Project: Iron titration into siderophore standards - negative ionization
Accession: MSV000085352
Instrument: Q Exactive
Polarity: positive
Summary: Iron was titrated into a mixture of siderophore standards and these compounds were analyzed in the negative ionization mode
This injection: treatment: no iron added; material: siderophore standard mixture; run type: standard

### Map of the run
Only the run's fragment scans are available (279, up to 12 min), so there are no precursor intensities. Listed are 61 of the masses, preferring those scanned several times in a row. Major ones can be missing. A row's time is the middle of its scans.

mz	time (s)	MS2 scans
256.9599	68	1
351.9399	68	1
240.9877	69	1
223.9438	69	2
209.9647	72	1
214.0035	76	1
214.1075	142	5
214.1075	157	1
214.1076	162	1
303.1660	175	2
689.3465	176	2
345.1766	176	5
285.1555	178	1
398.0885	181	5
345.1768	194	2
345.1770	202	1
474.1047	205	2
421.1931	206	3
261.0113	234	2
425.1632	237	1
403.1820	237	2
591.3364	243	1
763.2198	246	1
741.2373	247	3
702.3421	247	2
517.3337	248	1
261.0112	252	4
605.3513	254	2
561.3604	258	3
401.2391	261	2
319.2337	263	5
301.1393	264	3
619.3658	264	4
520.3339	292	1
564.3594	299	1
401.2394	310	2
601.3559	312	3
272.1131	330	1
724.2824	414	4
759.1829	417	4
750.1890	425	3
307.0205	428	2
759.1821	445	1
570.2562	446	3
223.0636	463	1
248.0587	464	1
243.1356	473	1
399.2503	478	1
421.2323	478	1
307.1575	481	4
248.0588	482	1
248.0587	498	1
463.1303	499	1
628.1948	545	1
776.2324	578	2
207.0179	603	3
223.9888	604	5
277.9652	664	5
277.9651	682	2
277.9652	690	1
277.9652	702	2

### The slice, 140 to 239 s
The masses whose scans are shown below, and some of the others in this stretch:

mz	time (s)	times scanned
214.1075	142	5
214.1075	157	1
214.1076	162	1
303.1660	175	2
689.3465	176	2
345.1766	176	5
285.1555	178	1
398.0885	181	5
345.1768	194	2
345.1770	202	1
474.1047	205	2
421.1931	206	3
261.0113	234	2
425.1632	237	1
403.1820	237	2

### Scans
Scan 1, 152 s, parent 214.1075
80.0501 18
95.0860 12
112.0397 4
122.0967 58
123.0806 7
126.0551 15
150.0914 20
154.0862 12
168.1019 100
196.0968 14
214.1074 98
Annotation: [M+H]+, C10H15NO4, C=C(C)C1CNC(C(=O)O)C1CC(=O)O, kainic acid [level 2]. Class: Organic acids and derivatives > Carboxylic acids and derivatives.
Peak assignments: 214.1074 = precursor | 196.0968 = C10H14NO3+ (loss of H2O) | 168.1019 = C9H14NO2+ (loss of CH2O2) | 154.0862 = C8H12NO2+ (loss of C2H4O2) | 150.0914 = C9H12NO+ (loss of CH2O2 + H2O) | 126.0551 = C6H8NO2+ (loss of C4H8O2) | 123.0806 = C8H11O+ (loss of C2H5NO3) | 122.0967 = C8H12N+ (loss of C2H4O4) | 112.0397 = C5H6NO2+ | 95.0860 = C7H11+ | 80.0501 = C5H6N+

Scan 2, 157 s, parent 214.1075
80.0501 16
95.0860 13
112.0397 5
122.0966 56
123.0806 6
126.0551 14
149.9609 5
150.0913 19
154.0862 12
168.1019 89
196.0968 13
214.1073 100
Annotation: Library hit: kainic acid; C10H15NO4; [M+H]+; C=C(C)C1CNC(C(=O)O)C1CC(=O)O. Compound class: Carboxylic acids and derivatives.
Peak assignments: 214.1073 = precursor | 196.0968 = C10H14NO3+ (loss of H2O) | 168.1019 = C9H14NO2+ (loss of CH2O2) | 154.0862 = C8H12NO2+ (loss of C2H4O2) | 150.0913 = C9H12NO+ (loss of CH2O2 + H2O) | 126.0551 = C6H8NO2+ (loss of C4H8O2) | 123.0806 = C8H11O+ (loss of C2H5NO3) | 122.0966 = C8H12N+ (loss of C2H4O4) | 112.0397 = C5H6NO2+ | 95.0860 = C7H11+ | 80.0501 = C5H6N+

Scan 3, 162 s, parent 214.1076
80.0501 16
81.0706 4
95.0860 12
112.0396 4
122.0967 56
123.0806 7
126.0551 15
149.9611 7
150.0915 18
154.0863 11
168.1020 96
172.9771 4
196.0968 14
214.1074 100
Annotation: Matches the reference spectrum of kainic acid. Formula C10H15NO4, ion [M+H]+, structure C=C(C)C1CNC(C(=O)O)C1CC(=O)O. Regioisomers cannot be ruled out by MS2. Compound class: Carboxylic acids and derivatives.
Peak assignments: 214.1074 = precursor | 196.0968 = C10H14NO3+ (loss of H2O) | 168.1020 = C9H14NO2+ (loss of CH2O2) | 154.0863 = C8H12NO2+ (loss of C2H4O2) | 150.0915 = C9H12NO+ (loss of CH2O2 + H2O) | 126.0551 = C6H8NO2+ (loss of C4H8O2) | 123.0806 = C8H11O+ (loss of C2H5NO3) | 122.0967 = C8H12N+ (loss of C2H4O4) | 112.0396 = C5H6NO2+ | 95.0860 = C7H11+ | 81.0706 = C6H9+ | 80.0501 = C5H6N+

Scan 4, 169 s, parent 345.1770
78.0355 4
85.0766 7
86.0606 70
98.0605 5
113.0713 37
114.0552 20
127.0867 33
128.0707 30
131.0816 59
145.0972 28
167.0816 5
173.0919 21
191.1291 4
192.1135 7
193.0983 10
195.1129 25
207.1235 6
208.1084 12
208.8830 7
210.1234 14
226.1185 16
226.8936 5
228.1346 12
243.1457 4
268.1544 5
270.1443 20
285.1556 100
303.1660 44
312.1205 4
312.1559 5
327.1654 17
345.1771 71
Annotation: Formula C14H24N4O6, ion [M+H]+. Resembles Rhodotorulic acid (CC(=O)N(O)CCCC1NC(=O)C(CCCN(O)C(C)=O)NC1=O) but not peak for peak; possibly an isomer. Class: Organic acids and derivatives > Carboxylic acids and derivatives.
Peak assignments: 345.1771 = precursor | 303.1660 = C12H23N4O5+ (loss of C2H2O) | 285.1556 = C12H21N4O4+ (loss of C2H4O2) | 270.1443 = C12H20N3O4+ (loss of C2H5NO2) | 243.1457 = C10H19N4O3+ | 228.1346 = C10H18N3O3+ | 226.1185 = C10H16N3O3+ | 210.1234 = C10H16N3O2+ | 208.1084 = C10H14N3O2+ | 195.1129 = C10H15N2O2+ | 193.0983 = C10H13N2O2+ | 192.1135 = C10H14N3O+ | 191.1291 = C10H15N4+ | 173.0919 = C7H13N2O3+ | 167.0816 = C8H11N2O2+ | 145.0972 = C6H13N2O2+ | 131.0816 = C5H11N2O2+ | 128.0707 = C6H10NO2+ | 127.0867 = C6H11N2O+ | 114.0552 = C5H8NO2+ | 113.0713 = C5H9N2O+ | 98.0605 = C5H8NO+ | 86.0606 = C4H8NO+

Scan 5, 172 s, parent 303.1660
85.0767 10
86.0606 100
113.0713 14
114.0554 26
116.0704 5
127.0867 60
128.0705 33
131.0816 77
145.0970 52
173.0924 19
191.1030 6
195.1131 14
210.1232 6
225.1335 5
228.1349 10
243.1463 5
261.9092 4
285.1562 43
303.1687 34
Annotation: Ion formula C12H23N4O5+; adduct and structure open. Confidence 1.00. Class: Carboxylic acids and derivatives.
Peak assignments: 303.1687 = precursor | 285.1562 = C12H21N4O4+ (loss of H2O) | 243.1463 = C10H19N4O3+ (loss of C2H4O2) | 228.1349 = C10H18N3O3+ (loss of C2H5NO2) | 210.1232 = C10H16N3O2+ (loss of C2H7NO3) | 195.1131 = C10H15N2O2+ | 191.1030 = C7H15N2O4+ | 173.0924 = C7H13N2O3+ | 145.0970 = C6H13N2O2+ | 131.0816 = C5H11N2O2+ | 128.0705 = C6H10NO2+ | 127.0867 = C6H11N2O+ | 116.0704 = C5H10NO2+ | 114.0554 = C5H8NO2+ | 113.0713 = C5H9N2O+ | 86.0606 = C4H8NO+ | 85.0767 = C4H9N2+

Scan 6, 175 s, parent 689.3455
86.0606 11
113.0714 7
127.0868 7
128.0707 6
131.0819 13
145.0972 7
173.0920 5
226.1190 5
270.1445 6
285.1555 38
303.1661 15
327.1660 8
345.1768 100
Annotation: Comes out with scan 4, and the two masses fit one molecule, C14H24N4O6, as [M+H]+ there and [2M+H]+ here. So this ion is probably C28H49N8O12+.
Peak assignments: 303.1661 = C12H23N4O5+ | 270.1445 = C12H20N3O4+ | 226.1190 = C10H16N3O3+ | 173.0920 = C7H13N2O3+ | 145.0972 = C6H13N2O2+ | 131.0819 = C5H11N2O2+ | 128.0707 = C6H10NO2+ | 127.0868 = C6H11N2O+ | 113.0714 = C5H9N2O+ | 86.0606 = C4H8NO+

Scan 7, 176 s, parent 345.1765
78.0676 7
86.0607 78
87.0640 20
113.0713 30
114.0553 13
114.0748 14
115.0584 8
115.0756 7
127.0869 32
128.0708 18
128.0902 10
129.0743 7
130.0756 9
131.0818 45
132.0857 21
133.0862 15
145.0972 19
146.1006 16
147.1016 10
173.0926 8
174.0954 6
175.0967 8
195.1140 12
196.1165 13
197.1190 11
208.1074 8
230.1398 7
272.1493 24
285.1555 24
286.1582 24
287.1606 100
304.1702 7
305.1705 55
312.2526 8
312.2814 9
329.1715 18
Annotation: [M+H]+ of C14H24N4O6: Rhodotorulic acid, CC(=O)N(O)CCCC1N=C(O)C(CCCN(O)C(C)=O)N=C1O. Confidence 0.95. Class: Carboxylic acids and derivatives.
Chance of each structure for C14H24N4O6 [M+H]+: Rhodotorulic acid, CC(=O)N(O)CCCC1N=C(O)C(CCCN(O)C(C)=O)N=C1O, p=0.95 | something else, p=0.05
Peak assignments: 305.1705 = C13H25N2O6+ (loss of CN2) | 287.1606 = C13H23N2O5+ (loss of CH2N2O) | 285.1555 = C12H21N4O4+ (loss of C2H4O2) | 272.1493 = C13H22NO5+ (loss of CH3N3O) | 230.1398 = C11H20NO4+ | 208.1074 = C10H14N3O2+ | 195.1140 = C10H15N2O2+ | 175.0967 = C8H15O4+ | 173.0926 = C7H13N2O3+ | 147.1016 = C7H15O3+ | 145.0972 = C6H13N2O2+ | 131.0818 = C5H11N2O2+ | 128.0708 = C6H10NO2+ | 127.0869 = C6H11N2O+ | 115.0756 = C6H11O2+ | 114.0553 = C5H8NO2+ | 113.0713 = C5H9N2O+ | 86.0607 = C4H8NO+

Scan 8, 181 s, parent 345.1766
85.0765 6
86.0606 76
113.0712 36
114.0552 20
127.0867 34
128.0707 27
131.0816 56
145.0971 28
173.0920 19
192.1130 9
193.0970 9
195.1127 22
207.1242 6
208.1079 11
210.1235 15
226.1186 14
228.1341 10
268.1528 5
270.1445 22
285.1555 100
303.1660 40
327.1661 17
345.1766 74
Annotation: [M+H]+, C14H24N4O6, CC(=O)N(O)CCCC1NC(=O)C(CCCN(O)C(C)=O)NC1=O, Rhodotorulic acid [level 2]. Compound class: Carboxylic acids and derivatives.
Peak assignments: 345.1766 = precursor | 303.1660 = C12H23N4O5+ (loss of C2H2O) | 285.1555 = C12H21N4O4+ (loss of C2H4O2) | 270.1445 = C12H20N3O4+ (loss of C2H5NO2) | 228.1341 = C10H18N3O3+ | 226.1186 = C10H16N3O3+ | 210.1235 = C10H16N3O2+ | 208.1079 = C10H14N3O2+ | 195.1127 = C10H15N2O2+ | 193.0970 = C10H13N2O2+ | 192.1130 = C10H14N3O+ | 173.0920 = C7H13N2O3+ | 145.0971 = C6H13N2O2+ | 131.0816 = C5H11N2O2+ | 128.0707 = C6H10NO2+ | 127.0867 = C6H11N2O+ | 114.0552 = C5H8NO2+ | 113.0712 = C5H9N2O+ | 86.0606 = C4H8NO+

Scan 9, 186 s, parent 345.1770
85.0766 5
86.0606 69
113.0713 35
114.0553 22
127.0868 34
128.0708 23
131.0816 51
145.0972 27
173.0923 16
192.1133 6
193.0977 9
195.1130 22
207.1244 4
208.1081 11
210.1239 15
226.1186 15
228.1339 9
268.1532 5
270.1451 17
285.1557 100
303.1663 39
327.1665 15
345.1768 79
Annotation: [M+H]+ of C14H24N4O6. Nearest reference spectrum Rhodotorulic acid, CC(=O)N(O)CCCC1NC(=O)C(CCCN(O)C(C)=O)NC1=O; the fit is partial, so an isomer is as likely. Compound class: Carboxylic acids and derivatives.
Peak assignments: 345.1768 = precursor | 303.1663 = C12H23N4O5+ (loss of C2H2O) | 285.1557 = C12H21N4O4+ (loss of C2H4O2) | 270.1451 = C12H20N3O4+ (loss of C2H5NO2) | 228.1339 = C10H18N3O3+ | 226.1186 = C10H16N3O3+ | 210.1239 = C10H16N3O2+ | 208.1081 = C10H14N3O2+ | 195.1130 = C10H15N2O2+ | 193.0977 = C10H13N2O2+ | 192.1133 = C10H14N3O+ | 173.0923 = C7H13N2O3+ | 145.0972 = C6H13N2O2+ | 131.0816 = C5H11N2O2+ | 128.0708 = C6H10NO2+ | 127.0868 = C6H11N2O+ | 114.0553 = C5H8NO2+ | 113.0713 = C5H9N2O+ | 86.0606 = C4H8NO+

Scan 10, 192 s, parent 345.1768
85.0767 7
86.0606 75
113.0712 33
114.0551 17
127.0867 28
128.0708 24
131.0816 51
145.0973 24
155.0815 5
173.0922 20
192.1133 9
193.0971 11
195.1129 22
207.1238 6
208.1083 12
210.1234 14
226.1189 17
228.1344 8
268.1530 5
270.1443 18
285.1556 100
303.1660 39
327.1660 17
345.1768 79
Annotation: Formula C14H24N4O6, ion [M+H]+. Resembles Rhodotorulic acid (CC(=O)N(O)CCCC1NC(=O)C(CCCN(O)C(C)=O)NC1=O) but not peak for peak; possibly an isomer. Belongs to Organic acids and derivatives / Carboxylic acids and derivatives.
Peak assignments: 345.1768 = precursor | 303.1660 = C12H23N4O5+ (loss of C2H2O) | 285.1556 = C12H21N4O4+ (loss of C2H4O2) | 270.1443 = C12H20N3O4+ (loss of C2H5NO2) | 228.1344 = C10H18N3O3+ | 226.1189 = C10H16N3O3+ | 210.1234 = C10H16N3O2+ | 208.1083 = C10H14N3O2+ | 195.1129 = C10H15N2O2+ | 193.0971 = C10H13N2O2+ | 192.1133 = C10H14N3O+ | 173.0922 = C7H13N2O3+ | 155.0815 = C7H11N2O2+ | 145.0973 = C6H13N2O2+ | 131.0816 = C5H11N2O2+ | 128.0708 = C6H10NO2+ | 127.0867 = C6H11N2O+ | 114.0551 = C5H8NO2+ | 113.0712 = C5H9N2O+ | 86.0606 = C4H8NO+

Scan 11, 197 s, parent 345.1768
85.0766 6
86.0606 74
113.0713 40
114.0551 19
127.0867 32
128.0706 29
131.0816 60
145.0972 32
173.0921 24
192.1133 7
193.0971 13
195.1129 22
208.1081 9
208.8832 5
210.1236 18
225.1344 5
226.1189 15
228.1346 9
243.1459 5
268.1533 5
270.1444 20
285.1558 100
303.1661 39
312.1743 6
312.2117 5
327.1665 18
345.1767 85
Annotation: [M+H]+ of C14H24N4O6. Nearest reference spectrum Rhodotorulic acid, CC(=O)N(O)CCCC1NC(=O)C(CCCN(O)C(C)=O)NC1=O; the fit is partial, so an isomer is as likely. Compound class: Organic acids and derivatives / Carboxylic acids and derivatives.
Peak assignments: 345.1767 = precursor | 303.1661 = C12H23N4O5+ (loss of C2H2O) | 285.1558 = C12H21N4O4+ (loss of C2H4O2) | 270.1444 = C12H20N3O4+ (loss of C2H5NO2) | 243.1459 = C10H19N4O3+ | 228.1346 = C10H18N3O3+ | 226.1189 = C10H16N3O3+ | 210.1236 = C10H16N3O2+ | 208.1081 = C10H14N3O2+ | 195.1129 = C10H15N2O2+ | 193.0971 = C10H13N2O2+ | 192.1133 = C10H14N3O+ | 173.0921 = C7H13N2O3+ | 145.0972 = C6H13N2O2+ | 131.0816 = C5H11N2O2+ | 128.0706 = C6H10NO2+ | 127.0867 = C6H11N2O+ | 114.0551 = C5H8NO2+ | 113.0713 = C5H9N2O+ | 86.0606 = C4H8NO+

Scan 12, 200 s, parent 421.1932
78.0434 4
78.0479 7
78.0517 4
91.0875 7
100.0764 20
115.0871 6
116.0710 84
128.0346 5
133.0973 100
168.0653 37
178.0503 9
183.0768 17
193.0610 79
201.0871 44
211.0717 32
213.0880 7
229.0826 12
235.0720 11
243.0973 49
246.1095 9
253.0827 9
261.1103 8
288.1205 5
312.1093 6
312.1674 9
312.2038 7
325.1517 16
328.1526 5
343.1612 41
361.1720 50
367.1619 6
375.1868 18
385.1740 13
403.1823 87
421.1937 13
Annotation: Tentative: Schizokinen (C16H28N4O9, [M+H]+), CC(=O)N(O)CCCNC(=O)CC(O)(CC(=O)NCCCN(O)C(C)=O)C(=O)O, or a close isomer. Belongs to Lipids and lipid-like molecules > Fatty Acyls.
Peak assignments: 421.1937 = precursor | 403.1823 = C16H27N4O8+ (loss of H2O) | 361.1720 = C14H25N4O7+ (loss of C2H4O2) | 343.1612 = C14H23N4O6+ (loss of C2H6O3) | 325.1517 = C14H21N4O5+ | 246.1095 = C9H16N3O5+ | 243.0973 = C10H15N2O5+ | 229.0826 = C9H13N2O5+ | 213.0880 = C9H13N2O4+ | 211.0717 = C9H11N2O4+ | 201.0871 = C8H13N2O4+ | 193.0610 = C9H9N2O3+ | 183.0768 = C8H11N2O3+ | 178.0503 = C9H8NO3+ | 168.0653 = C8H10NO3+ | 133.0973 = C5H13N2O2+ | 116.0710 = C5H10NO2+ | 115.0871 = C5H11N2O+ | 100.0764 = C5H10NO+

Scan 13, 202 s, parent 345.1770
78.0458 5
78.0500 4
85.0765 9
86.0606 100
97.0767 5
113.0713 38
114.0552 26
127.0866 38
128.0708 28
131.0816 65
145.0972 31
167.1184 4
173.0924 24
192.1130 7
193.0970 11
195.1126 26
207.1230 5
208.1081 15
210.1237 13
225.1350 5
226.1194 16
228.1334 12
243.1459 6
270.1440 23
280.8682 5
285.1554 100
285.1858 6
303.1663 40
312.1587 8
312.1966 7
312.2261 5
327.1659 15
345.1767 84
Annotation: Level 3: C14H24N4O6 | [M+H]+ | Rhodotorulic acid or isomer | C1(CCCN(O)C(C)=O)NC(=O)C(CCCN(O)C(C)=O)NC1=O. Belongs to Carboxylic acids and derivatives.
Peak assignments: 345.1767 = precursor | 303.1663 = C12H23N4O5+ (loss of C2H2O) | 285.1554 = C12H21N4O4+ (loss of C2H4O2) | 270.1440 = C12H20N3O4+ (loss of C2H5NO2) | 243.1459 = C10H19N4O3+ | 226.1194 = C10H16N3O3+ | 210.1237 = C10H16N3O2+ | 208.1081 = C10H14N3O2+ | 195.1126 = C10H15N2O2+ | 193.0970 = C10H13N2O2+ | 192.1130 = C10H14N3O+ | 173.0924 = C7H13N2O3+ | 167.1184 = C9H15N2O+ | 145.0972 = C6H13N2O2+ | 131.0816 = C5H11N2O2+ | 128.0708 = C6H10NO2+ | 127.0866 = C6H11N2O+ | 114.0552 = C5H8NO2+ | 113.0713 = C5H9N2O+ | 86.0606 = C4H8NO+

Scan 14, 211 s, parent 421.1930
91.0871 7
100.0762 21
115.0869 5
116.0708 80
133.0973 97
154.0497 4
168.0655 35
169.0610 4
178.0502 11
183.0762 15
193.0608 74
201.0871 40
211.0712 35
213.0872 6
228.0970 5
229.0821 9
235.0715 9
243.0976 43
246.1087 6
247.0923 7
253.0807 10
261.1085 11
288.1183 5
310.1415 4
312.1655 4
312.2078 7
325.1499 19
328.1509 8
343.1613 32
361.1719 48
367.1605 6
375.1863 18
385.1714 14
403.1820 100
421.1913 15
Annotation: Level 3: C16H28N4O9 | [M+H]+ | Schizokinen or isomer | CC(=O)N(O)CCCNC(=O)CC(O)(CC(=O)NCCCN(O)C(C)=O)C(=O)O. Class: Lipids and lipid-like molecules / Fatty Acyls.
Peak assignments: 421.1913 = precursor | 403.1820 = C16H27N4O8+ (loss of H2O) | 361.1719 = C14H25N4O7+ (loss of C2H4O2) | 343.1613 = C14H23N4O6+ (loss of C2H6O3) | 328.1509 = C14H22N3O6+ (loss of C2H7NO3) | 261.1085 = C10H17N2O6+ | 247.0923 = C9H15N2O6+ | 246.1087 = C9H16N3O5+ | 243.0976 = C10H15N2O5+ | 229.0821 = C9H13N2O5+ | 213.0872 = C9H13N2O4+ | 211.0712 = C9H11N2O4+ | 201.0871 = C8H13N2O4+ | 193.0608 = C9H9N2O3+ | 183.0762 = C8H11N2O3+ | 178.0502 = C9H8NO3+ | 169.0610 = C7H9N2O3+ | 168.0655 = C8H10NO3+ | 154.0497 = C7H8NO3+ | 133.0973 = C5H13N2O2+ | 116.0708 = C5H10NO2+ | 115.0869 = C5H11N2O+ | 100.0762 = C5H10NO+

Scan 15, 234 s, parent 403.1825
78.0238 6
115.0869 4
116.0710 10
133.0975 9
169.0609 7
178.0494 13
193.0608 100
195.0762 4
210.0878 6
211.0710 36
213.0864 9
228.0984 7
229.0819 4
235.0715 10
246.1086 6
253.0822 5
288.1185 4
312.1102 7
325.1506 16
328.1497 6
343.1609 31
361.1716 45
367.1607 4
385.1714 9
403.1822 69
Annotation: Ion C16H27N4O8+, likely [M+H]+ of C16H26N4O8; structure open. Confidence 0.90.
Chance of each structure: CC(=O)N(O)CCCNC(=O)CC1(O)CC(=O)N(CCCN(O)C(C)=O)C1=O as [M+H]+, p=0.50 | Schizokinen, CC(=O)N(O)CCCNC(=O)CC(O)(CC(=O)NCCCN(O)C(C)=O)C(=O)O as [M+H-H2O]+, p=0.25 | something else, p=0.25
Peak assignments: 403.1822 = precursor | 385.1714 = C16H25N4O7+ (loss of H2O) | 367.1607 = C16H23N4O6+ (loss of 2 H2O) | 361.1716 = C14H25N4O7+ (loss of C2H2O) | 343.1609 = C14H23N4O6+ (loss of C2H4O2) | 328.1497 = C14H22N3O6+ (loss of C2H5NO2) | 325.1506 = C14H21N4O5+ (loss of C2H6O3) | 288.1185 = C11H18N3O6+ | 253.0822 = C11H13N2O5+ | 246.1086 = C9H16N3O5+ | 229.0819 = C9H13N2O5+ | 228.0984 = C9H14N3O4+ | 213.0864 = C9H13N2O4+ | 211.0710 = C9H11N2O4+ | 210.0878 = C9H12N3O3+ | 195.0762 = C9H11N2O3+ | 193.0608 = C9H9N2O3+ | 178.0494 = C9H8NO3+ | 169.0609 = C7H9N2O3+ | 133.0975 = C5H13N2O2+ | 116.0710 = C5H10NO2+ | 115.0869 = C5H11N2O+

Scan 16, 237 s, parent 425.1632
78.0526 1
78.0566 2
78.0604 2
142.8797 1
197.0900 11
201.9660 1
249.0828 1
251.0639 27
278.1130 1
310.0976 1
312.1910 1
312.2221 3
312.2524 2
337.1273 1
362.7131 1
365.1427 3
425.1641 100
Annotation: Appears at about the same time as scan 15, and the two masses fit one molecule, C16H26N4O8, as [M+H]+ there and [M+Na]+ here. Likely CC(=O)N(O)CCCNC(=O)CC1(O)CC(=O)N(CCCN(O)C(C)=O)C1=O (C16H26N4O8, [M+Na]+). Confidence 0.74. Class: Carboxylic acids and derivatives.
Chance of each structure for C16H26N4O8 [M+Na]+: CC(=O)N(O)CCCNC(=O)CC1(O)CC(=O)N(CCCN(O)C(C)=O)C1=O, p=0.74 | something else, p=0.26
Peak assignments: 425.1641 = precursor | 365.1427 = C14H22N4NaO6+ (loss of C2H4O2) | 312.1910 = C15H26N3O4+ | 278.1130 = C13H16N3O4+ | 251.0639 = C9H12N2NaO5+ | 249.0828 = C7H13N4O6+ | 197.0900 = C7H14N2NaO3+

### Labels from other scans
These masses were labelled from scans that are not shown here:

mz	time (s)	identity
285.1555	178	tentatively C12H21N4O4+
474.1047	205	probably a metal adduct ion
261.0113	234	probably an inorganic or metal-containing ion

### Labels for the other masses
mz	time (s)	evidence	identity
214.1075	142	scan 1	putatively kainic acid, C10H15NO4 [M+H]+
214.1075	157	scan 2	putatively kainic acid, C10H15NO4 [M+H]+
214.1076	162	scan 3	putatively kainic acid, C10H15NO4 [M+H]+
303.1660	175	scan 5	C12H23N4O5+
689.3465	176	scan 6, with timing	probably [2M+H]+ of the molecule that gives 345.1766 (Rhodotorulic acid)
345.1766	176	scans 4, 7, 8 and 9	Rhodotorulic acid, C14H24N4O6 [M+H]+
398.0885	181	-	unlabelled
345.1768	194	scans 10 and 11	tentatively Rhodotorulic acid or an isomer, C14H24N4O6 [M+H]+
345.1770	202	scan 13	tentatively Rhodotorulic acid or an isomer, C14H24N4O6 [M+H]+
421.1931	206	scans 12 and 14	tentatively Schizokinen or an isomer, C16H28N4O9 [M+H]+
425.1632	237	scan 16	likely CC(=O)N(O)CCCNC(=O)CC1(O)CC(=O)N(CCCN(O)C(C)=O)C1=O, C16H26N4O8 [M+Na]+
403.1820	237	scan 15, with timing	probably [M+H]+ of the molecule that gives 425.1632 (C16H26N4O8)

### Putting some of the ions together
- At 176 s, 2 masses probably come from one molecule, Rhodotorulic acid (C14H24N4O6): 345.1766 [M+H]+ and 689.3465 [2M+H]+.
- At 237 s, 2 masses probably come from one molecule, likely CC(=O)N(O)CCCNC(=O)CC1(O)CC(=O)N(CCCN(O)C(C)=O)C1=O (C16H26N4O8): 425.1632 [M+Na]+ and 403.1820 [M+H]+.